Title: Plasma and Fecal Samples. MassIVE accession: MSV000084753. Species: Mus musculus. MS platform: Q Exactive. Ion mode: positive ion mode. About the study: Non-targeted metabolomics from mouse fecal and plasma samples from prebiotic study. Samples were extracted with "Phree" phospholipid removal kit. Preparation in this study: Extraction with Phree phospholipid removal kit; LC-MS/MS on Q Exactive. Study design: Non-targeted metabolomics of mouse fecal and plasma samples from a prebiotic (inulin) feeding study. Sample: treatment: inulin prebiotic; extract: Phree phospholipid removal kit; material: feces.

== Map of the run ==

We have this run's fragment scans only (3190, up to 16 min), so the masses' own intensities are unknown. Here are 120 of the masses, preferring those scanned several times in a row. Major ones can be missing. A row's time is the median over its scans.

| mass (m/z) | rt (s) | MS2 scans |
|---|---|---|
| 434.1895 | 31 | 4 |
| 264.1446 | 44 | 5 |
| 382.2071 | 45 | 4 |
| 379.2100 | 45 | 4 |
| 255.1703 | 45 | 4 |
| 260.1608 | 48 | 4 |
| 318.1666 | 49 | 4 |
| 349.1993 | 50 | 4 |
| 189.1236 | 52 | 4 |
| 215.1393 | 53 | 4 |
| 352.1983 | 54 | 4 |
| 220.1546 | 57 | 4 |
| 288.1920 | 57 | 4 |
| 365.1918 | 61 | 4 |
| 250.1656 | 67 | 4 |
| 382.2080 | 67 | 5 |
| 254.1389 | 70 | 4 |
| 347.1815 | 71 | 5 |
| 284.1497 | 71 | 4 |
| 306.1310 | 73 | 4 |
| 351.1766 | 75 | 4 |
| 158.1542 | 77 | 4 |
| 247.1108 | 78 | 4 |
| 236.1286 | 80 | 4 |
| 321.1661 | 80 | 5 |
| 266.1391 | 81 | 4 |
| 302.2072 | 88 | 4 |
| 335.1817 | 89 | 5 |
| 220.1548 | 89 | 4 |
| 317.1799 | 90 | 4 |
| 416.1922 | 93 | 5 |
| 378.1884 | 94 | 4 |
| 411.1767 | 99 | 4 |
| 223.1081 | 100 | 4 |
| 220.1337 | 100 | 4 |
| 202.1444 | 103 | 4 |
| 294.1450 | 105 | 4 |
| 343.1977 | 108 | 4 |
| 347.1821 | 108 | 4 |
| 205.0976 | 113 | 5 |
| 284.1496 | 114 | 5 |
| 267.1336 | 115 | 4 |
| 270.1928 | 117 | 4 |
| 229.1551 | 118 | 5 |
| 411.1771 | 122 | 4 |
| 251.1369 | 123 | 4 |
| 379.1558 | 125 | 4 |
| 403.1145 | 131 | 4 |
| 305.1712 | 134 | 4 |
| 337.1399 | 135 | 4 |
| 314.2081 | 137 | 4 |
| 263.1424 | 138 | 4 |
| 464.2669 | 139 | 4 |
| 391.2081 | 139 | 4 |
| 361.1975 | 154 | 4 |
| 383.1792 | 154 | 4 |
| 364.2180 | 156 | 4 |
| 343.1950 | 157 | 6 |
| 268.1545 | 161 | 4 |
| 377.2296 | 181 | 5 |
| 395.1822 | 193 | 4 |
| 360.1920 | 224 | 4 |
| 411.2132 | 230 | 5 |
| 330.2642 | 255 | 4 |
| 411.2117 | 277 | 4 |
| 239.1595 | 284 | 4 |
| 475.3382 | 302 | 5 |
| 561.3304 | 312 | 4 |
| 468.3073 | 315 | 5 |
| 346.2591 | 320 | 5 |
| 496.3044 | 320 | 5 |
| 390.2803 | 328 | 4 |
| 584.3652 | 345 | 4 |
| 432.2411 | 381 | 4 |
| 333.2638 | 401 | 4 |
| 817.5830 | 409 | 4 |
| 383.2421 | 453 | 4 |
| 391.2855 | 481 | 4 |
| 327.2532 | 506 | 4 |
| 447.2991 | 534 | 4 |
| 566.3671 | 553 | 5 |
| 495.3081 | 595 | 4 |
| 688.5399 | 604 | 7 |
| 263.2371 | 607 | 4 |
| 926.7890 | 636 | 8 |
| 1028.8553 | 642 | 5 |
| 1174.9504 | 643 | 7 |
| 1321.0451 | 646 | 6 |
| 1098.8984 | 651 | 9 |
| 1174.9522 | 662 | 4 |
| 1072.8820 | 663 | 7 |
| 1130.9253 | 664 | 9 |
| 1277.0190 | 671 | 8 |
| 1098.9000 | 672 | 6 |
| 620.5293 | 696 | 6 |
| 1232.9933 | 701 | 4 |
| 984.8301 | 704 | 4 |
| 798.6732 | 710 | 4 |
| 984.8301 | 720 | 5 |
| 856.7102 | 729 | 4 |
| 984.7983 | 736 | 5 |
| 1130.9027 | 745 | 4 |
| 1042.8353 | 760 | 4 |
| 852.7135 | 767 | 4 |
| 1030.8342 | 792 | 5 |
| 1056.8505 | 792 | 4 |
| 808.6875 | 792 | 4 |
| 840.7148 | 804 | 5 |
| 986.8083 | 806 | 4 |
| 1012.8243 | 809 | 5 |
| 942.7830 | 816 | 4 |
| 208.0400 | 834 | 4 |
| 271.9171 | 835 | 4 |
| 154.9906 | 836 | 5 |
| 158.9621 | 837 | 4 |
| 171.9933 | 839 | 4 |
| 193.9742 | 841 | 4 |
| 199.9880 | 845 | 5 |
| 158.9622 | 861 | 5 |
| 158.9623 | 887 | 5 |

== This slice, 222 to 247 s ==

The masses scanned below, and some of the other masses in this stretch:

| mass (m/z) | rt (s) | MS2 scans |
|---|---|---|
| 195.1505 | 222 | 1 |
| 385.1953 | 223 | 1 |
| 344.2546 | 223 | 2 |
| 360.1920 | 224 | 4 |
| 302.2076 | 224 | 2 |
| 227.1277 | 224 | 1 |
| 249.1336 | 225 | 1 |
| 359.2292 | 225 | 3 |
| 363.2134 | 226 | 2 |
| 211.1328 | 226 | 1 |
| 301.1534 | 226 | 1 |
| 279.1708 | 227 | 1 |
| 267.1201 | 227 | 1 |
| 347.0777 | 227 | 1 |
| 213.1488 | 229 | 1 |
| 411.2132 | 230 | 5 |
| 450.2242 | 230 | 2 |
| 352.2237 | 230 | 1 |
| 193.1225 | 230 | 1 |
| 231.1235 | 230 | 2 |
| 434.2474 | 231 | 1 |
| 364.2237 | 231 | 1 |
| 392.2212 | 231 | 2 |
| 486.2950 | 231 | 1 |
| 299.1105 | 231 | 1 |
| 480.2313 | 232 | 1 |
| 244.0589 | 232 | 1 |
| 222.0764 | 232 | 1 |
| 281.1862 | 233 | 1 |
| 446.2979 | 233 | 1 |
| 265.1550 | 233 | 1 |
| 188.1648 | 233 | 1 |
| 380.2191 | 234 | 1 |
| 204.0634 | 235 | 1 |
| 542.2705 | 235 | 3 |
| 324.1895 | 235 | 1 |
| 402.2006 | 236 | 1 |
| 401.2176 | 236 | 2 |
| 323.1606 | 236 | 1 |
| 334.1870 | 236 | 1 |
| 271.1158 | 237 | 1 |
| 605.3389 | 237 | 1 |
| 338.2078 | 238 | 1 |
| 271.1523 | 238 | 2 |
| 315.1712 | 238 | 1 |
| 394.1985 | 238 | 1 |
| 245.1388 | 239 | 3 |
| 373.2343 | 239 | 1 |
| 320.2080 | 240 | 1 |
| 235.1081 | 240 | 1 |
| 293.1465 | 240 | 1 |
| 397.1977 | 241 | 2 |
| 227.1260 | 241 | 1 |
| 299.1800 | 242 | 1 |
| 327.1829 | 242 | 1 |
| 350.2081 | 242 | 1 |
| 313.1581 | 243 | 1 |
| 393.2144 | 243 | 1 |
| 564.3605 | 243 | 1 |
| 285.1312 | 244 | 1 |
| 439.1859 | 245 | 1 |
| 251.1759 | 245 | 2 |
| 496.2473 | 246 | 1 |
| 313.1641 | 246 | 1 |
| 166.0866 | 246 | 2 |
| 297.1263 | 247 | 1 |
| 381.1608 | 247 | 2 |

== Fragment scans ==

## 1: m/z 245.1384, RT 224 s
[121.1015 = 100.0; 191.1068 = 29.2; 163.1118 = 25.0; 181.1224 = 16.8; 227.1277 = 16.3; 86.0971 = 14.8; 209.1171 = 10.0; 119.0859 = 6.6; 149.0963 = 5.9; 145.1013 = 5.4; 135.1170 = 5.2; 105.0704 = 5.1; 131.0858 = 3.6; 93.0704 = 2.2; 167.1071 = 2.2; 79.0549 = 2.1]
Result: Neutral losses: H2O to 227.1277, 3 H2O to 191.1068, CH2O2 + H2O to 181.1224. Low-mass fragments fit 135.1170 C10H15+, 121.1015 C9H13+, 86.0971 C5H12N+.

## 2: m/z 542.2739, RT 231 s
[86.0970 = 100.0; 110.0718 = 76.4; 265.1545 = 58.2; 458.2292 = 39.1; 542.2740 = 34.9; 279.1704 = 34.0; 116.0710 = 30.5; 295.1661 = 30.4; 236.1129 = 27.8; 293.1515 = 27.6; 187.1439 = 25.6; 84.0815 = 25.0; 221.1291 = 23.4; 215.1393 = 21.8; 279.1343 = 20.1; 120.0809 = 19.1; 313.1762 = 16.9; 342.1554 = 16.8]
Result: C25H40N3O10+; most likely C25H39N3O10 as [M+H]+. No structure assigned.
Ranked candidates for C25H39N3O10 [M+H]+: CC(C)CC(NC(=O)C(NCC(=O)C(O)C(O)C(O)CO)C(C)O)C(=O)NC(Cc1ccccc1)C(=O)O (in silico), p=16% | CCC(C)C(NC(=O)C(NCC(=O)C(O)C(O)C(O)CO)C(C)O)C(=O)NC(Cc1ccccc1)C(=O)O (in silico), p=3% | none of these, p=81%
Fragment ions: 84.0815: C5H10N+ | 86.0970: C5H12N+ | 110.0718: C5H8N3+ | 116.0710: C5H10NO2+ | 120.0809: C8H10N+ | 187.1439: C9H19N2O2+ | 215.1393: C10H19N2O3+ | 221.1291: C12H17N2O2+ | 236.1129: C9H18NO6+ | 265.1545: C14H21N2O3+ | 279.1343: C14H19N2O4+ | 279.1704: C15H23N2O3+ | 293.1515: C15H21N2O4+ | 295.1661: C15H23N2O4+ | 313.1762: C15H25N2O5+ | 342.1554: C16H24NO7+ | 458.2292: C24H32N3O6+ | 542.2740: C25H40N3O10+ (precursor)

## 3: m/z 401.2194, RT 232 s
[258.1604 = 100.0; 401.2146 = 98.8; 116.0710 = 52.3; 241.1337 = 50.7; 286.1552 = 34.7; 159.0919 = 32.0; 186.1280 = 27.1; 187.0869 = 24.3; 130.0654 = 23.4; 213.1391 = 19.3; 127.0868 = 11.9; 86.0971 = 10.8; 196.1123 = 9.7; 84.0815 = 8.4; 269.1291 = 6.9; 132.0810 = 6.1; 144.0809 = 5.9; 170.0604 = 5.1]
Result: Candidate ion formulas, none certain: C21H29N4O4+ 0.44. Low-mass fragments fit 159.0919 C10H11N2+, 144.0809 C10H10N+, 132.0810 C9H10N+, 130.0654 C9H8N+, 127.0868 C6H11N2O+, 116.0710 C5H10NO2+, 86.0971 C5H12N+, 84.0815 C5H10N+. Commonly read as 159.0919 (tryptophan immonium), 130.0654 (indole methylene), though other structures fit.

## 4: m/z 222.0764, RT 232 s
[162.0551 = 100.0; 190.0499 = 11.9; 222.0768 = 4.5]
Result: C11H12NO4+; most likely C11H11NO4 as [M+H]+. No structure assigned.
Ranked candidates for C11H11NO4 [M+H]+: Methyl 5-hydroxyoxindole-3-acetate, COC(=O)CC1C(=O)Nc2ccc(O)cc21, p=12% | none of these, p=88%
Fragment ions: 162.0551: C9H8NO2+ loss of C2H4O2 | 190.0499: C10H8NO3+ loss of CH4O | 222.0768: C11H12NO4+ (precursor)

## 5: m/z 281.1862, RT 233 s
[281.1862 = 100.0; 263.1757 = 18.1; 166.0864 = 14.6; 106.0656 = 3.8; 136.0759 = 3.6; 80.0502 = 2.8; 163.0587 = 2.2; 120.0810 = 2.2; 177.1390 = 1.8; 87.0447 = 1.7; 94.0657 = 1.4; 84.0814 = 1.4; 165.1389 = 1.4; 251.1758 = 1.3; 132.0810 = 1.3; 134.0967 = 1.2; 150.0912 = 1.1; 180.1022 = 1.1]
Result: Best ion formula, uncertain: C15H25N2O3+.
Fragment ions: 80.0502: C5H6N+ | 84.0814: C5H10N+ loss of C10H15NO3 | 87.0447: C4H7O2+ loss of C11H18N2O | 94.0657: C6H8N+ loss of C9H17NO3 | 106.0656: C7H8N+ loss of C8H17NO3 | 120.0810: C8H10N+ loss of C7H15NO3 | 132.0810: C9H10N+ loss of C6H15NO3 | 134.0967: C9H12N+ loss of C6H13NO3 | 136.0759: C8H10NO+ loss of C7H15NO2 | 150.0912: C9H12NO+ loss of C6H13NO2 | 165.1389: C10H17N2+ loss of C5H8O3 | 166.0864: C9H12NO2+ loss of C6H13NO | 177.1390: C11H17N2+ loss of C4H8O3 | 180.1022: C10H14NO2+ loss of C5H11NO | 251.1758: C14H23N2O2+ loss of CH2O | 263.1757: C15H23N2O2+ loss of H2O | 281.1862: C15H25N2O3+ (precursor)

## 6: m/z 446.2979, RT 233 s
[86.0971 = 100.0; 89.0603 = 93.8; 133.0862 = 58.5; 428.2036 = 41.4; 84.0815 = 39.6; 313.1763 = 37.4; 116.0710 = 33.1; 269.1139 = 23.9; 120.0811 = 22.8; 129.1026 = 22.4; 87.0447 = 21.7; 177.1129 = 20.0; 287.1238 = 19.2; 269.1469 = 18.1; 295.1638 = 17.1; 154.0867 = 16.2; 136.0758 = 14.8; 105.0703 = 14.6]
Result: Best ion formula, uncertain: C19H44NO10+. This scan alone may not settle the call.
Fragment ions: 87.0447: C4H7O2+ | 89.0603: C4H9O2+ | 105.0703: C8H9+ | 133.0862: C6H13O3+ | 154.0867: C8H12NO2+ | 177.1129: C8H17O4+

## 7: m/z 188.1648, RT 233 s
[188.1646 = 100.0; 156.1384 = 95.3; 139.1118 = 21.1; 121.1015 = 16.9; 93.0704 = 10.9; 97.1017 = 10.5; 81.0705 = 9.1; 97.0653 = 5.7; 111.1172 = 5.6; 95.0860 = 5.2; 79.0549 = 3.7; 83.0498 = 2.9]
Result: The ion is C10H22NO2+.
Fragment ions: 81.0705: C6H9+ | 93.0704: C7H9+ | 95.0860: C7H11+ | 97.0653: C6H9O+ | 97.1017: C7H13+ loss of C3H9NO2 | 111.1172: C8H15+ loss of C2H7NO2 | 121.1015: C9H13+ | 139.1118: C9H15O+ | 156.1384: C9H18NO+ loss of CH4O | 188.1646: C10H22NO2+ (precursor)

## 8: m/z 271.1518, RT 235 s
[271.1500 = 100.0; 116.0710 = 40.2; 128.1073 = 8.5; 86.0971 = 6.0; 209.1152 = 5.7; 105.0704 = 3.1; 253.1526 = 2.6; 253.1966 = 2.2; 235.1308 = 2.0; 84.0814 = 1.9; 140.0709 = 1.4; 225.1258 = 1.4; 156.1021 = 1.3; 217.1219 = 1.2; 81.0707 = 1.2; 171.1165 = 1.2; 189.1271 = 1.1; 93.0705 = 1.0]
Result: Low-mass fragments fit 128.1073 C7H14NO+, 105.0704 C8H9+, 86.0971 C5H12N+.

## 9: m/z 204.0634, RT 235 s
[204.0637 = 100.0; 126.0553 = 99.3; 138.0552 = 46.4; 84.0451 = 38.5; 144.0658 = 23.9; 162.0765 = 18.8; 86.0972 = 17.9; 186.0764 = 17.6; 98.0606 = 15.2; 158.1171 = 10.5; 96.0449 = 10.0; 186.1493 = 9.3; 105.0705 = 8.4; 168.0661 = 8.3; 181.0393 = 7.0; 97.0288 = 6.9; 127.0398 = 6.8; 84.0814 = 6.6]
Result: Low-mass fragments fit 168.0661 C8H10NO3+, 138.0552 C7H8NO2+, 127.0398 C6H7O3+, 126.0553 C6H8NO2+, 105.0705 C8H9+, 98.0606 C5H8NO+, 97.0288 C5H5O2+, 96.0449 C5H6NO+, 84.0814 C5H10N+, 84.0451 C4H6NO+. Commonly read as 84.0451 (glutamate or glutamine fragment), though other structures fit.

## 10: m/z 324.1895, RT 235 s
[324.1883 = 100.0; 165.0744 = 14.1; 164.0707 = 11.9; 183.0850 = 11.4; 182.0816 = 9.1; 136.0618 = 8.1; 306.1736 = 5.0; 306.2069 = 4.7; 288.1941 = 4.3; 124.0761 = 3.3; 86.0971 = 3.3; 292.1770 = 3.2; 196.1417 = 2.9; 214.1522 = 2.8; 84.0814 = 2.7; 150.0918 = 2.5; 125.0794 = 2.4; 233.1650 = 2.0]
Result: Best ion formula, uncertain: C14H27N3NaO4+. This ion alone may not settle the call.
Fragment ions: 84.0814: C5H10N+ | 86.0971: C5H12N+ | 124.0761: C7H10NO+ | 150.0918: C9H12NO+ | 164.0707: C9H10NO2+ | 182.0816: C9H12NO3+ | 196.1417: C8H19N3NaO+ loss of C6H8O3 | 214.1522: C8H21N3NaO2+ loss of C6H6O2 | 233.1650: C14H21N2O+ | 324.1883: C14H27N3NaO4+ (precursor)

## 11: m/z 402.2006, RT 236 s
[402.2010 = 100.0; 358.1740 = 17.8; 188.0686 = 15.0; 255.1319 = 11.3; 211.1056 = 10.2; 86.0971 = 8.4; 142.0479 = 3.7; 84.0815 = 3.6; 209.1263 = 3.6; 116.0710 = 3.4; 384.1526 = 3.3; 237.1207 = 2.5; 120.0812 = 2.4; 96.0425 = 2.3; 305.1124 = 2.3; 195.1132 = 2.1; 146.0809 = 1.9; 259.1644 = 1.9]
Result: [M+Na]+ of C19H29N3O5; a weak lead is Ile-Thr-Phe, CCC(C)C(N)C(=O)NC(C(=O)NC(Cc1ccccc1)C(=O)O)C(C)O or something close to it. Likely class: Polypeptides.
Fragment ions: 84.0815: C5H10N+ | 86.0971: C5H12N+ | 96.0425: C3H7NNaO+ | 116.0710: C5H10NO2+ | 120.0812: C8H10N+ | 142.0479: C4H9NNaO3+ | 146.0809: C6H12NO3+ | 188.0686: C9H11NNaO2+ | 195.1132: C10H15N2O2+ | 209.1263: C9H18N2NaO2+ loss of C10H11NO3 | 211.1056: C8H16N2NaO3+ loss of C11H13NO2 | 237.1207: C10H18N2NaO3+ loss of C9H11NO2 | 255.1319: C10H20N2NaO4+ loss of C9H9NO | 358.1740: C17H25N3NaO4+ loss of C2H4O | 402.2010: C19H29N3NaO5+ (precursor)

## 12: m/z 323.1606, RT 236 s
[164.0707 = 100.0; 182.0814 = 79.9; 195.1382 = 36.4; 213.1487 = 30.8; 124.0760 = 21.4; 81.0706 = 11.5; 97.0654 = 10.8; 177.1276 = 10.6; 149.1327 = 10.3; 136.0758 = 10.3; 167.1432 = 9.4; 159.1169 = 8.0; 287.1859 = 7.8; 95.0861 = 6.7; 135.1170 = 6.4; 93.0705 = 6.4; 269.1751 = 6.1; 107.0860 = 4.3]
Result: Best ion formula, uncertain: C16H23N2O5+. This scan alone may not settle the call.
Fragment ions: 81.0706: C6H9+ | 93.0705: C7H9+ | 95.0861: C7H11+ | 97.0654: C6H9O+ | 107.0860: C8H11+ | 124.0760: C7H10NO+ loss of C9H13NO4 | 135.1170: C10H15+ loss of C6H8N2O5 | 136.0758: C8H10NO+ loss of C8H13NO4 | 149.1327: C11H17+ loss of C5H6N2O5 | 159.1169: C12H15+ loss of C4H8N2O5 | 164.0707: C9H10NO2+ loss of C7H13NO3 | 167.1432: C11H19O+ loss of C5H4N2O4 | 177.1276: C12H17O+ loss of C4H6N2O4 | 182.0814: C9H12NO3+ loss of C7H11NO2 | 195.1382: C12H19O2+ loss of C4H4N2O3 | 213.1487: C12H21O3+ loss of C4H2N2O2

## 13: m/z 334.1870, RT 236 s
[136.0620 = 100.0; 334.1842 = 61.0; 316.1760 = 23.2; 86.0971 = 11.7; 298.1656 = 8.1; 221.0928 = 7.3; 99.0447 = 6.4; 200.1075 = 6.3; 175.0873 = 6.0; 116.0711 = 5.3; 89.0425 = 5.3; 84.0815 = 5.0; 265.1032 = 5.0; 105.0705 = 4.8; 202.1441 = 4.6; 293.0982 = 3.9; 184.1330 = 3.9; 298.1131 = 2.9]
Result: Candidate ion formulas, none certain: C16H24N5O3+ 0.39. Neutral losses: H2O to 316.1760. Low-mass fragments fit 136.0620 C5H6N5+, 116.0711 C5H10NO2+, 99.0447 C5H7O2+, 86.0971 C5H12N+, 84.0815 C5H10N+. Commonly read as 136.0620 (protonated adenine), though other structures fit.

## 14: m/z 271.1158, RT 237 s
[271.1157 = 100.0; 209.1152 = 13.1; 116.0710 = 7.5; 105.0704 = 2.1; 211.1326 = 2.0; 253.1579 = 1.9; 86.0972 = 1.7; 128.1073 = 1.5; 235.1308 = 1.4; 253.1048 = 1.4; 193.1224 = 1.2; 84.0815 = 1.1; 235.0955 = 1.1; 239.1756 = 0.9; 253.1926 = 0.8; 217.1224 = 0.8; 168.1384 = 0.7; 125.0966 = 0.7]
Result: Neutral losses: H2O to 253.1048. Low-mass fragments fit 128.1073 C7H14NO+, 125.0966 C8H13O+, 116.0710 C5H10NO2+, 105.0704 C8H9+, 86.0972 C5H12N+, 84.0815 C5H10N+.

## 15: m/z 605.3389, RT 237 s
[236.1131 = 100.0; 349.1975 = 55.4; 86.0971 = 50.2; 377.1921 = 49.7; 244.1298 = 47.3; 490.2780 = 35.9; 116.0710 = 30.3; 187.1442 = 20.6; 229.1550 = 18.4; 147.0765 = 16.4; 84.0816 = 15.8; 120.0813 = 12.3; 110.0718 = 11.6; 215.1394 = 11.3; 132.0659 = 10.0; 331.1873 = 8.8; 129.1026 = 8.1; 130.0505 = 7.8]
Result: C27H49N4O11+; most likely C27H48N4O11 as [M+H]+. No structure assigned. This scan alone may not settle the call.
Fragment ions: 84.0816: C5H10N+ | 86.0971: C5H12N+ | 110.0718: C5H8N3+ | 116.0710: C5H10NO2+ | 120.0813: C8H10N+ | 129.1026: C6H13N2O+ | 130.0505: C5H8NO3+ | 132.0659: C5H10NO3+ | 147.0765: C5H11N2O3+ | 187.1442: C9H19N2O2+ | 215.1394: C10H19N2O3+ | 229.1550: C11H21N2O3+ | 236.1131: C9H18NO6+ | 244.1298: C10H18N3O4+ | 331.1873: C15H27N2O6+ | 349.1975: C15H29N2O7+ | 377.1921: C16H29N2O8+ | 490.2780: C22H40N3O9+ loss of C5H9NO2

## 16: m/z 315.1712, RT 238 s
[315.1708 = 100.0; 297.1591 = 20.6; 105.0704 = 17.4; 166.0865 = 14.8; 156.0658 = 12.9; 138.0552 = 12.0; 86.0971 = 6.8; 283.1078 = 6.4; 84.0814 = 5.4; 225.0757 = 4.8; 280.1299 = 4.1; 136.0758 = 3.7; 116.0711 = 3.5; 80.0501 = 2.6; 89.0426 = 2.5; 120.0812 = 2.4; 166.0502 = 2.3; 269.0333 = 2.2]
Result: The ion is C18H23N2O3+.
Fragment ions: 80.0501: C5H6N+ | 84.0814: C5H10N+ | 86.0971: C5H12N+ | 105.0704: C8H9+ | 116.0711: C5H10NO2+ loss of C13H13NO | 120.0812: C8H10N+ loss of C10H13NO3 | 136.0758: C8H10NO+ loss of C10H13NO2 | 138.0552: C7H8NO2+ loss of C11H15NO | 156.0658: C7H10NO3+ loss of C11H13N | 166.0502: C8H8NO3+ loss of C10H15N | 166.0865: C9H12NO2+ loss of C9H11NO | 297.1591: C18H21N2O2+ loss of H2O | 315.1708: C18H23N2O3+ (precursor)

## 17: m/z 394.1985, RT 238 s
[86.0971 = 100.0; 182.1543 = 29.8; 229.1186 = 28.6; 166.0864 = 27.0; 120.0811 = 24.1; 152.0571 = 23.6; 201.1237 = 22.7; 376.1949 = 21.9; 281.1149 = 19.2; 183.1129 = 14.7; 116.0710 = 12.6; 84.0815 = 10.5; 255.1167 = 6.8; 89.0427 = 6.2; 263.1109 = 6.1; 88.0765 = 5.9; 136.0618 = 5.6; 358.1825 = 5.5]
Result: C19H28N3O6+; most likely C19H27N3O6 as [M+H]+. No structure assigned.
Ranked candidates for C19H27N3O6 [M+H]+: Leu-Asp-Phe, CC(C)CC(N)C(=O)NC(CC(=O)O)C(=O)NC(Cc1ccccc1)C(=O)O, p=20% | Asp-Leu-Phe, CC(C)CC(NC(=O)C(N)CC(=O)O)C(=O)NC(Cc1ccccc1)C(=O)O, p=14% | Asp-Ile-Phe, CCC(C)C(NC(=O)C(N)CC(=O)O)C(=O)NC(Cc1ccccc1)C(=O)O, p=8% | Ile-Asp-Phe, CCC(C)C(N)C(=O)NC(CC(=O)O)C(=O)NC(Cc1ccccc1)C(=O)O, p=6% | none of these, p=52%
Fragment ions: 84.0815: C5H10N+ | 86.0971: C5H12N+ | 88.0765: C4H10NO+ | 116.0710: C5H10NO2+ | 120.0811: C8H10N+ | 166.0864: C9H12NO2+ | 182.1543: C11H20NO+ | 183.1129: C9H15N2O2+ | 201.1237: C9H17N2O3+ loss of C10H11NO3 | 229.1186: C10H17N2O4+ loss of C9H11NO2 | 281.1149: C13H17N2O5+ loss of C6H11NO

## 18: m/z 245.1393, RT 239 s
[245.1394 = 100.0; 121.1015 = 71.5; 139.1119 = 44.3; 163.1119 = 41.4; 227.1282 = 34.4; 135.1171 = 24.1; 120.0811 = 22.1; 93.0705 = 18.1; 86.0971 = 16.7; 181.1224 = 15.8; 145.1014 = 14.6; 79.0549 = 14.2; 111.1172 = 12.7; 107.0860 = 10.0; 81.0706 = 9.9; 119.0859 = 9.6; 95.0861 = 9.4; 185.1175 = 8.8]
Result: Candidate ion formulas, none certain: C13H17N4O+ 0.16. Neutral losses: H2O to 227.1282, C2H4O2 to 185.1175, CH2O2 + H2O to 181.1224. Low-mass fragments fit 135.1171 C10H15+, 121.1015 C9H13+, 120.0811 C8H10N+, 111.1172 C8H15+, 107.0860 C8H11+, 95.0861 C7H11+, 93.0705 C7H9+, 86.0971 C5H12N+, 81.0706 C6H9+, 79.0549 C6H7+. Commonly read as 120.0811 (phenylalanine immonium), 86.0971 (leucine or isoleucine immonium), though other structures fit.

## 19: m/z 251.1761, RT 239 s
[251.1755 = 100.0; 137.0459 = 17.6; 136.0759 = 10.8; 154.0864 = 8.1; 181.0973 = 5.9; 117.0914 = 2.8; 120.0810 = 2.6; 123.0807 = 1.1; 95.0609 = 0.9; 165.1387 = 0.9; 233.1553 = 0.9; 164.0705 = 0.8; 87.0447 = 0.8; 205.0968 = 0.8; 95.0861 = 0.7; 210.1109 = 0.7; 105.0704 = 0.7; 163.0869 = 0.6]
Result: Low-mass fragments fit 165.1387 C10H17N2+, 136.0759 C8H10NO+, 123.0807 C8H11O+, 120.0810 C8H10N+, 117.0914 C6H13O2+, 95.0609 C5H7N2+. Commonly read as 136.0759 (tyrosine immonium), though other structures fit.

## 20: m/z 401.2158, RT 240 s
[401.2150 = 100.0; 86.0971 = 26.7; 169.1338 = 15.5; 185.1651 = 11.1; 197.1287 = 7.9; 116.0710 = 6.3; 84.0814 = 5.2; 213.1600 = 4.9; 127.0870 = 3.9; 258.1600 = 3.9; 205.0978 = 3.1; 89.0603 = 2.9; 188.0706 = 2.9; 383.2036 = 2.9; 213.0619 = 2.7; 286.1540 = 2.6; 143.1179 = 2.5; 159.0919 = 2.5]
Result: Candidate ion formulas, none certain: C16H29N6O6+ 0.09. Low-mass fragments fit 159.0919 C10H11N2+, 127.0870 C6H11N2O+, 116.0710 C5H10NO2+, 89.0603 C4H9O2+, 86.0971 C5H12N+, 84.0814 C5H10N+. Commonly read as 86.0971 (leucine or isoleucine immonium), 84.0814 (lysine or pipecolate immonium), though other structures fit.

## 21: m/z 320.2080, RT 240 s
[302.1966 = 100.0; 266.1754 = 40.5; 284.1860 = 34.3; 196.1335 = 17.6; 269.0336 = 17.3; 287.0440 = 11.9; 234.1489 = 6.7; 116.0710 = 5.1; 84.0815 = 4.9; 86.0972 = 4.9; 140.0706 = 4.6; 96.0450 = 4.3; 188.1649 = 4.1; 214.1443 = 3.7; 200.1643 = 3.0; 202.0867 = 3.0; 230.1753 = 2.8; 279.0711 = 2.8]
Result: C15H30NO6+; most likely C15H29NO6 as [M+H]+. No structure assigned.
Fragment ions: 84.0815: C5H10N+ | 86.0972: C5H12N+ | 96.0450: C5H6NO+ | 116.0710: C5H10NO2+ | 140.0706: C7H10NO2+ | 188.1649: C10H22NO2+ loss of C5H8O4 | 234.1489: C14H20NO2+ | 266.1754: C15H24NO3+ loss of 3 H2O | 284.1860: C15H26NO4+ loss of 2 H2O | 302.1966: C15H28NO5+ loss of H2O

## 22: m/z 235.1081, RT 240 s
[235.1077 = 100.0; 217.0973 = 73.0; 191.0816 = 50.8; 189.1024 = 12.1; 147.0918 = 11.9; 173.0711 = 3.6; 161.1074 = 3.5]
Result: Tentatively 4-(2-hydroxyethyl)-6,7-dimethyl-1H-quinoxaline-2,3-dione, Cc1cc2[nH]c(=O)c(=O)n(CCO)c2cc1C (C12H14N2O3, [M+H]+).
Ranked candidates for C12H14N2O3 [M+H]+: 4-(2-hydroxyethyl)-6,7-dimethyl-1H-quinoxaline-2,3-dione, Cc1cc2[nH]c(=O)c(=O)n(CCO)c2cc1C, p=56% | none of these, p=44%
Fragment ions: 147.0918: C9H11N2+ loss of C3H4O3 | 161.1074: C10H13N2+ loss of C2H2O3 | 173.0711: C10H9N2O+ loss of C2H6O2 | 189.1024: C11H13N2O+ loss of CH2O2 | 191.0816: C10H11N2O2+ loss of C2H4O | 217.0973: C12H13N2O2+ loss of H2O | 235.1077: C12H15N2O3+ (precursor)

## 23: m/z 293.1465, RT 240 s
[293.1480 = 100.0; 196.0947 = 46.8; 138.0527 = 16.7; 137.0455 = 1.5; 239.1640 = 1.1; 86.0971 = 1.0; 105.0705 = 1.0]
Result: C13H22N2NaO4+; most likely C13H22N2O4 as [M+Na]+. No structure assigned. Likely class: Carboxylic acids and derivatives.
Ranked candidates for C13H22N2O4 [M+Na]+: CCC(C)C(NC(C)=O)C(=O)N1CCCC1C(=O)O (in silico), p=6% | CC(=O)NC(CC(C)C)C(=O)N1CCCC1C(=O)O, p=4% | none of these, p=90%
Fragment ions: 138.0527: C5H9NNaO2+ loss of C8H13NO2 | 196.0947: C8H15NNaO3+ loss of C5H7NO | 293.1480: C13H22N2NaO4+ (precursor)

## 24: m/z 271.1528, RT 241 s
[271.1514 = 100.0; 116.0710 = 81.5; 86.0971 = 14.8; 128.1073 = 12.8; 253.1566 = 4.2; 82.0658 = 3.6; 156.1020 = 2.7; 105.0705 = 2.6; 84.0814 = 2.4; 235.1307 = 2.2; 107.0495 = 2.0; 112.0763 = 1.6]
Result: Low-mass fragments fit 128.1073 C7H14NO+, 86.0971 C5H12N+. Commonly read as 86.0971 (leucine or isoleucine immonium), though other structures fit.

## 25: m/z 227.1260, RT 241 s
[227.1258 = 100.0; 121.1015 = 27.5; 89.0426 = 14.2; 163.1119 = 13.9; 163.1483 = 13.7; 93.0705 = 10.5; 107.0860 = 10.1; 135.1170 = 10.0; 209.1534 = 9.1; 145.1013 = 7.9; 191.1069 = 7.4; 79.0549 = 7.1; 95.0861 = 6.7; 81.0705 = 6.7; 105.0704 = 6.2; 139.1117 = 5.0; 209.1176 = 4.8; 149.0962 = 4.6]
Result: Best ion formula, uncertain: C10H20NaO4+. This spectrum alone may not be enough to confirm it.
Fragment ions: 79.0549: C6H7+ | 81.0705: C6H9+ | 93.0705: C7H9+ | 95.0861: C7H11+ | 105.0704: C8H9+ | 107.0860: C8H11+ | 121.1015: C9H13+ | 135.1170: C10H15+ | 139.1117: C9H15O+ | 149.0962: C10H13O+ | 227.1258: C10H20NaO4+ (precursor)

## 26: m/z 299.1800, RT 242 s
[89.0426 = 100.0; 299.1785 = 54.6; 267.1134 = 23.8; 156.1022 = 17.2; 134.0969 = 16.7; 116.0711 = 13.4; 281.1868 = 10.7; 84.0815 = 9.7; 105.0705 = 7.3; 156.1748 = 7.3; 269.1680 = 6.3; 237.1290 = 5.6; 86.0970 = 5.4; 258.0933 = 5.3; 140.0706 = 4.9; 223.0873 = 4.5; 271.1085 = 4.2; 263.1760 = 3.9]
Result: Low-mass fragments fit 156.1748 C10H22N+, 156.1022 C8H14NO2+, 134.0969 C9H12N+, 116.0711 C5H10NO2+, 105.0705 C8H9+, 86.0970 C5H12N+, 84.0815 C5H10N+.

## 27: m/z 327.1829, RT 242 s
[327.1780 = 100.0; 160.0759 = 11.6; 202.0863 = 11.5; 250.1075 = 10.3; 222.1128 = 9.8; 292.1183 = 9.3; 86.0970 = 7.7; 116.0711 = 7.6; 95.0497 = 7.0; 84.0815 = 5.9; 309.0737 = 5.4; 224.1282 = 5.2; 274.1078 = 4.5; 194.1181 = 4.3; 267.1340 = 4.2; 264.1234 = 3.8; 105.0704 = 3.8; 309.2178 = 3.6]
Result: Low-mass fragments fit 116.0711 C5H10NO2+, 105.0704 C8H9+, 95.0497 C6H7O+, 86.0970 C5H12N+, 84.0815 C5H10N+. Commonly read as 86.0970 (leucine or isoleucine immonium), 84.0815 (lysine or pipecolate immonium), though other structures fit.

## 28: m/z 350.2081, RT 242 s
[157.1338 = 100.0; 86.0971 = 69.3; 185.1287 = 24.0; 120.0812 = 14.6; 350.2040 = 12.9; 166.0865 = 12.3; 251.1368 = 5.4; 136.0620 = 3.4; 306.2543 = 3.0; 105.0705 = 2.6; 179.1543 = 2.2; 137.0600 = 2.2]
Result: [M+H]+ of C18H27N3O4; probably Ile-Ala-Phe, CCC(C)C(N)C(=O)NC(C)C(=O)NC(Cc1ccccc1)C(=O)O or a near isomer. Likely class: Polypeptides.
Fragment ions: 86.0971: C5H12N+ | 120.0812: C8H10N+ | 157.1338: C8H17N2O+ loss of C10H11NO3 | 166.0865: C9H12NO2+ loss of C9H16N2O2 | 185.1287: C9H17N2O2+ loss of C9H11NO2 | 350.2040: C18H28N3O4+ (precursor)

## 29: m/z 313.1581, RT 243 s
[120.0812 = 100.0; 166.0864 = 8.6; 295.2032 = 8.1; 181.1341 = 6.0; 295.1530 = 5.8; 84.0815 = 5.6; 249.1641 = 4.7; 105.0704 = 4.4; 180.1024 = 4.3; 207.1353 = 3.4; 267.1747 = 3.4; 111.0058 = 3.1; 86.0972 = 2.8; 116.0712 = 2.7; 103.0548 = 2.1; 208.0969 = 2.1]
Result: Candidate ion formulas, none certain: C15H25N2O3S+ 0.43. Low-mass fragments fit 120.0812 C8H10N+, 84.0815 C5H10N+. Commonly read as 120.0812 (phenylalanine immonium), though other structures fit.

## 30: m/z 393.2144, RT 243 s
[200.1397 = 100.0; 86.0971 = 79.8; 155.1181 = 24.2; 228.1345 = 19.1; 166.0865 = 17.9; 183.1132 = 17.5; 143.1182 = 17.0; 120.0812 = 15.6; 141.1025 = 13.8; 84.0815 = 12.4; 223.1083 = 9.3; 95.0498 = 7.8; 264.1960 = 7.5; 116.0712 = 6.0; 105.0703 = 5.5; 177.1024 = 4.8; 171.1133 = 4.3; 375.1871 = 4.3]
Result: [M+H]+ of C19H28N4O5; a weak lead is Asn-Ile-Phe, CCC(C)C(NC(=O)C(N)CC(N)=O)C(=O)NC(Cc1ccccc1)C(=O)O or something close to it. Likely class: Polypeptides.
Ranked candidates for C19H28N4O5 [M+H]+: Asn-Ile-Phe, CCC(C)C(NC(=O)C(N)CC(N)=O)C(=O)NC(Cc1ccccc1)C(=O)O, p=9% | Asn-Leu-Phe, CC(C)CC(NC(=O)C(N)CC(N)=O)C(=O)NC(Cc1ccccc1)C(=O)O, p=8% | none of these, p=83%
Fragment ions: 84.0815: C5H10N+ | 86.0971: C5H12N+ | 95.0498: C6H7O+ | 105.0703: C8H9+ | 116.0712: C5H10NO2+ | 120.0812: C8H10N+ | 141.1025: C7H13N2O+ | 143.1182: C7H15N2O+ | 155.1181: C8H15N2O+ | 166.0865: C9H12NO2+ | 171.1133: C8H15N2O2+ | 177.1024: C10H13N2O+ | 183.1132: C9H15N2O2+ | 200.1397: C9H18N3O2+ loss of C10H11NO3 | 223.1083: C11H15N2O3+ loss of C8H14N2O2 | 228.1345: C10H18N3O3+ loss of C9H11NO2 | 264.1960: C16H26NO2+ loss of C3H3N3O3

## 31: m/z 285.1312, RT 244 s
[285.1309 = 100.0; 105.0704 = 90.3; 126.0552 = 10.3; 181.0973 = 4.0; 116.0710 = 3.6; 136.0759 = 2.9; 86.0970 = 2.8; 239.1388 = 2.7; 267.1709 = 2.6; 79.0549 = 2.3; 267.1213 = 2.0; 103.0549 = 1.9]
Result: Best ion formula, uncertain: C12H22NaO6+.
Fragment ions: 105.0704: C8H9+ | 285.1309: C12H22NaO6+ (precursor)

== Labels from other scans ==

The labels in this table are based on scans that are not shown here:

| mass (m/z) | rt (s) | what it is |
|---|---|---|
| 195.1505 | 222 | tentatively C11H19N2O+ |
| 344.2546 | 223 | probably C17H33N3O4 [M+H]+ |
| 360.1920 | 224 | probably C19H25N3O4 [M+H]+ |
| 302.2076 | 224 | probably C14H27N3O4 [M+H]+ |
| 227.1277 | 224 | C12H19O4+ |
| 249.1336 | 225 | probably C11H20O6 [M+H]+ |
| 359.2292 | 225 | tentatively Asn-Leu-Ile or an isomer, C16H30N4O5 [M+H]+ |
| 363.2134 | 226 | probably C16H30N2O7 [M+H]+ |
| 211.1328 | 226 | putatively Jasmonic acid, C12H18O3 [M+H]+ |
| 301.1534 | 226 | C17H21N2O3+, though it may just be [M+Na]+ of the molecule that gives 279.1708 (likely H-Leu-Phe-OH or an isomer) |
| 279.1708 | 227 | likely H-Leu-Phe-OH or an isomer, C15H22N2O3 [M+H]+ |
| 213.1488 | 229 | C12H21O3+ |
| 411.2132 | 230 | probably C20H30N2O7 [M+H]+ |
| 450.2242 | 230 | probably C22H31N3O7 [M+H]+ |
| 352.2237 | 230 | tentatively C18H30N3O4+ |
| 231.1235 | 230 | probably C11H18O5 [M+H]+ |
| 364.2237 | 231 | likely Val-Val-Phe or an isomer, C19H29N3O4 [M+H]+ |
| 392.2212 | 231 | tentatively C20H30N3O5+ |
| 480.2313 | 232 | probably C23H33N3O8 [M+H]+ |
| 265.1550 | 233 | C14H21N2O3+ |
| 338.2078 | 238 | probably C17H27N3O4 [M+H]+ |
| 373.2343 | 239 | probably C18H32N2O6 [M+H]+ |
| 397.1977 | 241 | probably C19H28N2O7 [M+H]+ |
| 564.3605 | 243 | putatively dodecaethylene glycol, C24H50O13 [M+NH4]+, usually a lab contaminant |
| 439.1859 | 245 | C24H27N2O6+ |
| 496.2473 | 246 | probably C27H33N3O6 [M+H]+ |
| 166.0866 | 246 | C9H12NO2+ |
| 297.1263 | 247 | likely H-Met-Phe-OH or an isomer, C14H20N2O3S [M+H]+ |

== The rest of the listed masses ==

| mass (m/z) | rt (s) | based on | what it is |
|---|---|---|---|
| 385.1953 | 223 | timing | probably [M+Na]+ of the molecule that gives 363.2134 (C16H30N2O7) |
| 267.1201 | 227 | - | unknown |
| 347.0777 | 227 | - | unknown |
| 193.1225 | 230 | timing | probably [M+H-H2O]+ of the molecule that gives 211.1328 (putatively Jasmonic acid) |
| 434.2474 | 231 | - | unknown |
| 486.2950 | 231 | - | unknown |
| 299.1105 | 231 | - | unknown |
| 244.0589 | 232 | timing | probably [M+Na]+ of the molecule that gives 222.0764 (C11H11NO4) |
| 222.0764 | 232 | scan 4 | probably C11H11NO4 [M+H]+ |
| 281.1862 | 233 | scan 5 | tentatively C15H25N2O3+ |
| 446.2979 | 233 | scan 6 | tentatively C19H44NO10+ |
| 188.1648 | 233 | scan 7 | C10H22NO2+ |
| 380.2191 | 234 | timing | probably [M+H]+ of the molecule that gives 402.2006 (tentatively Ile-Thr-Phe or an isomer) |
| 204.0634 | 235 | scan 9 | unknown |
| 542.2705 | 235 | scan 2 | probably C25H39N3O10 [M+H]+ |
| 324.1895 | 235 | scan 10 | tentatively C14H27N3NaO4+ |
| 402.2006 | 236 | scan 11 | tentatively Ile-Thr-Phe or an isomer, C19H29N3O5 [M+Na]+ |
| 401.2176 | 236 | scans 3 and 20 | unknown |
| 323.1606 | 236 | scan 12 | tentatively C16H23N2O5+ |
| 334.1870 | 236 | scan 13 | unknown |
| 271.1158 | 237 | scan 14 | unknown |
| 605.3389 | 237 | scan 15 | probably C27H48N4O11 [M+H]+ |
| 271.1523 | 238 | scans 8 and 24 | unknown |
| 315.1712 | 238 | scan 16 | C18H23N2O3+ |
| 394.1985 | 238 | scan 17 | probably C19H27N3O6 [M+H]+ |
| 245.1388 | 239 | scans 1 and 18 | unknown |
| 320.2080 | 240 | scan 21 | probably C15H29NO6 [M+H]+ |
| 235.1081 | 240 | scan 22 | tentatively 4-(2-hydroxyethyl)-6,7-dimethyl-1H-quinoxaline-2,3-dione, C12H14N2O3 [M+H]+ |
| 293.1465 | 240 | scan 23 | probably C13H22N2O4 [M+Na]+ |
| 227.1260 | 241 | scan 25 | tentatively C10H20NaO4+ |
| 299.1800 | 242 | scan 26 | unknown |
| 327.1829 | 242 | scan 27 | unknown |
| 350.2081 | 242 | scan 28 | likely Ile-Ala-Phe or an isomer, C18H27N3O4 [M+H]+ |
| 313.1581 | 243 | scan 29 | unknown |
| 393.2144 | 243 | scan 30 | tentatively Asn-Ile-Phe or an isomer, C19H28N4O5 [M+H]+ |
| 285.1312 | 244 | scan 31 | tentatively C12H22NaO6+ |
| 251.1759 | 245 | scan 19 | unknown |
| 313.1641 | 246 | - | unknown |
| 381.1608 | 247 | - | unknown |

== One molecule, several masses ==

- At 226 s, 2 masses probably come from one molecule, C16H30N2O7: 363.2134 [M+H]+ and 385.1953 [M+Na]+.
- At 226 s, 2 masses probably come from one molecule, putatively Jasmonic acid (C12H18O3): 211.1328 [M+H]+ and 193.1225 [M+H-H2O]+.
- At 232 s, 2 masses probably come from one molecule, C11H11NO4: 222.0764 [M+H]+ and 244.0589 [M+Na]+.
- At 236 s, 2 masses probably come from one molecule, tentatively Ile-Thr-Phe or an isomer (C19H29N3O5): 402.2006 [M+Na]+ and 380.2191 [M+H]+.